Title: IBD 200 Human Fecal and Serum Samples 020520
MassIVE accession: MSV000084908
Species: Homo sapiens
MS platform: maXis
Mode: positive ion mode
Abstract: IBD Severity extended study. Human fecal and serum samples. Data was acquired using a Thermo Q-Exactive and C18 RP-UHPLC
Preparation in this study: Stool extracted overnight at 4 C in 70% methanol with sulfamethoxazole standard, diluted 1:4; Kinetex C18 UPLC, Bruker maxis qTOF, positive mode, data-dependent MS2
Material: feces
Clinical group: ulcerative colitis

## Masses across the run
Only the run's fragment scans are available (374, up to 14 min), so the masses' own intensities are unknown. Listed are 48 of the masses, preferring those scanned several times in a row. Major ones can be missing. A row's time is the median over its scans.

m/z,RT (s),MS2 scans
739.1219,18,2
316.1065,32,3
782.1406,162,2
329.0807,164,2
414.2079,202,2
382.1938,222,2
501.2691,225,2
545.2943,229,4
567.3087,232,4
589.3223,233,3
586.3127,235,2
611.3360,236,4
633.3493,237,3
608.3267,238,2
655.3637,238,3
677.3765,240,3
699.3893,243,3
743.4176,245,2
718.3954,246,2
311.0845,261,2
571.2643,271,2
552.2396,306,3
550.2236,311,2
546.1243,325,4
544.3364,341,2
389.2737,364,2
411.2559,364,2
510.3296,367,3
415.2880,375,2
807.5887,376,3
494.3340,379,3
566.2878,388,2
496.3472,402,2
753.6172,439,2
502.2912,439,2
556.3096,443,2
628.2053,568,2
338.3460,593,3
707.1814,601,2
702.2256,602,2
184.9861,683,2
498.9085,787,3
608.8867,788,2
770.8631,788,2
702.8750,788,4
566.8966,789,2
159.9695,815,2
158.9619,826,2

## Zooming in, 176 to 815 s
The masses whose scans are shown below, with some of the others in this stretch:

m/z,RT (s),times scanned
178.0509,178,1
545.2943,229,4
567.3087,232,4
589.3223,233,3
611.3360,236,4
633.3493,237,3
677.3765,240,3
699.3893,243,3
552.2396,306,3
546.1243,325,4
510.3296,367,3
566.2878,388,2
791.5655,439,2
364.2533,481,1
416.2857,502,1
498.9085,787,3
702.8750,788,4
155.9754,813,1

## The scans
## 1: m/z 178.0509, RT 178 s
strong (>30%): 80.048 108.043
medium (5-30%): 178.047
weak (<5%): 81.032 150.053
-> Likely formula C9H7NO3 ([M+H]+, ion C9H8NO3+).
Peak assignments: m/z 108.043 C6H6NO+ (loss of C3H2O2); m/z 81.032 C5H5O+ (loss of C4H3NO2); m/z 80.048 C5H6N+ (loss of C4H2O3)
Possible structures (probability): N-Acetyl Mesalazine, CC(=O)Nc1ccc(O)c(C(=O)O)c1 as [M+H-H2O]+: 0.17; 4-acetamidosalicylic acid, CC(=O)Nc1ccc(C(=O)O)c(O)c1 as [M+H-H2O]+: 0.06; 4-(furan-2-ylmethylidene)-2-methyl-1,3-oxazol-5-one, CC1=NC(=Cc2ccco2)C(=O)O1 as [M+H]+: 0.04; 4-(furan-3-ylmethylidene)-2-methyl-1,3-oxazol-5-one, CC1=NC(=Cc2ccoc2)C(=O)O1 as [M+H]+: 0.04; other: 0.69

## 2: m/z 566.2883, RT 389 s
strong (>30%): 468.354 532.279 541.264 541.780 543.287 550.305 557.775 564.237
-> Tentative composition C31H45KNO6+. This ion alone may not settle the call.

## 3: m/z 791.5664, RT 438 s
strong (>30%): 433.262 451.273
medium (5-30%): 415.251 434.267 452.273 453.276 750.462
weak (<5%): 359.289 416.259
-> Tentative composition C48H80KO6+. This ion alone may not settle the call.

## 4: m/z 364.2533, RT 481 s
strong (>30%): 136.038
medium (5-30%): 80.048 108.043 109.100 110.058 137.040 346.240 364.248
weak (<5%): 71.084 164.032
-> [M+H]+ of C21H33NO4; probably 2-hydroxy-5-(tetradecanoylamino)benzoic acid, CCCCCCCCCCCCCC(=O)Nc1ccc(O)c(C(=O)O)c1 or a near isomer. Class: Benzene and substituted derivatives.
Peak assignments: m/z 364.248 C21H34NO4+ precursor; m/z 346.240 C21H32NO3+ (loss of H2O); m/z 136.038 C7H6NO2+; m/z 110.058 C6H8NO+; m/z 109.100 C8H13+; m/z 108.043 C6H6NO+; m/z 80.048 C5H6N+; m/z 71.084 C5H11+

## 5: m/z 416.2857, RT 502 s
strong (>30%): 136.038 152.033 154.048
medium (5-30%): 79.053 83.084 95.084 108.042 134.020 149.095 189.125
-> Tentative composition C19H38N5O5+. This spectrum alone may not be enough to confirm it.
Peak assignments: m/z 149.095 C10H13O+; m/z 95.084 C7H11+; m/z 79.053 C6H7+

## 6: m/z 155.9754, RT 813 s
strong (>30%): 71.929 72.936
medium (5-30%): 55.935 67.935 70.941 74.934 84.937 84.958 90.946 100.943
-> Reads as inorganic or metal-containing ion.

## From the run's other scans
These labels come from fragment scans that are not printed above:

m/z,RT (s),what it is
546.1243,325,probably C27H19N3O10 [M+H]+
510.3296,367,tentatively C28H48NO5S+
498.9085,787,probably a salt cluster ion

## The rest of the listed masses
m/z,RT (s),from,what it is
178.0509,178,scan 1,probably C9H7NO3 [M+H]+
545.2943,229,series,"likely a PEG-type polymer or detergent, one of a series 44.026 Da apart in neutral mass"
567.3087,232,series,"likely a PEG-type polymer or detergent, one of a series 44.026 Da apart in neutral mass"
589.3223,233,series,"likely a PEG-type polymer or detergent, one of a series 44.026 Da apart in neutral mass"
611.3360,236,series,"likely a PEG-type polymer or detergent, one of a series 44.026 Da apart in neutral mass"
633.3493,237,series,"likely a PEG-type polymer or detergent, one of a series 44.026 Da apart in neutral mass"
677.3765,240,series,"likely a PEG-type polymer or detergent, one of a series 44.026 Da apart in neutral mass"
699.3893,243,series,"likely a PEG-type polymer or detergent, one of a series 44.026 Da apart in neutral mass"
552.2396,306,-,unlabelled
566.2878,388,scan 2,tentatively C31H45KNO6+
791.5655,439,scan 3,tentatively C48H80KO6+
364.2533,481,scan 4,"likely 2-hydroxy-5-(tetradecanoylamino)benzoic acid or an isomer, C21H33NO4 [M+H]+"
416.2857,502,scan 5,tentatively C19H38N5O5+
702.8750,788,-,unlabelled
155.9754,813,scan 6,probably an inorganic or metal-containing ion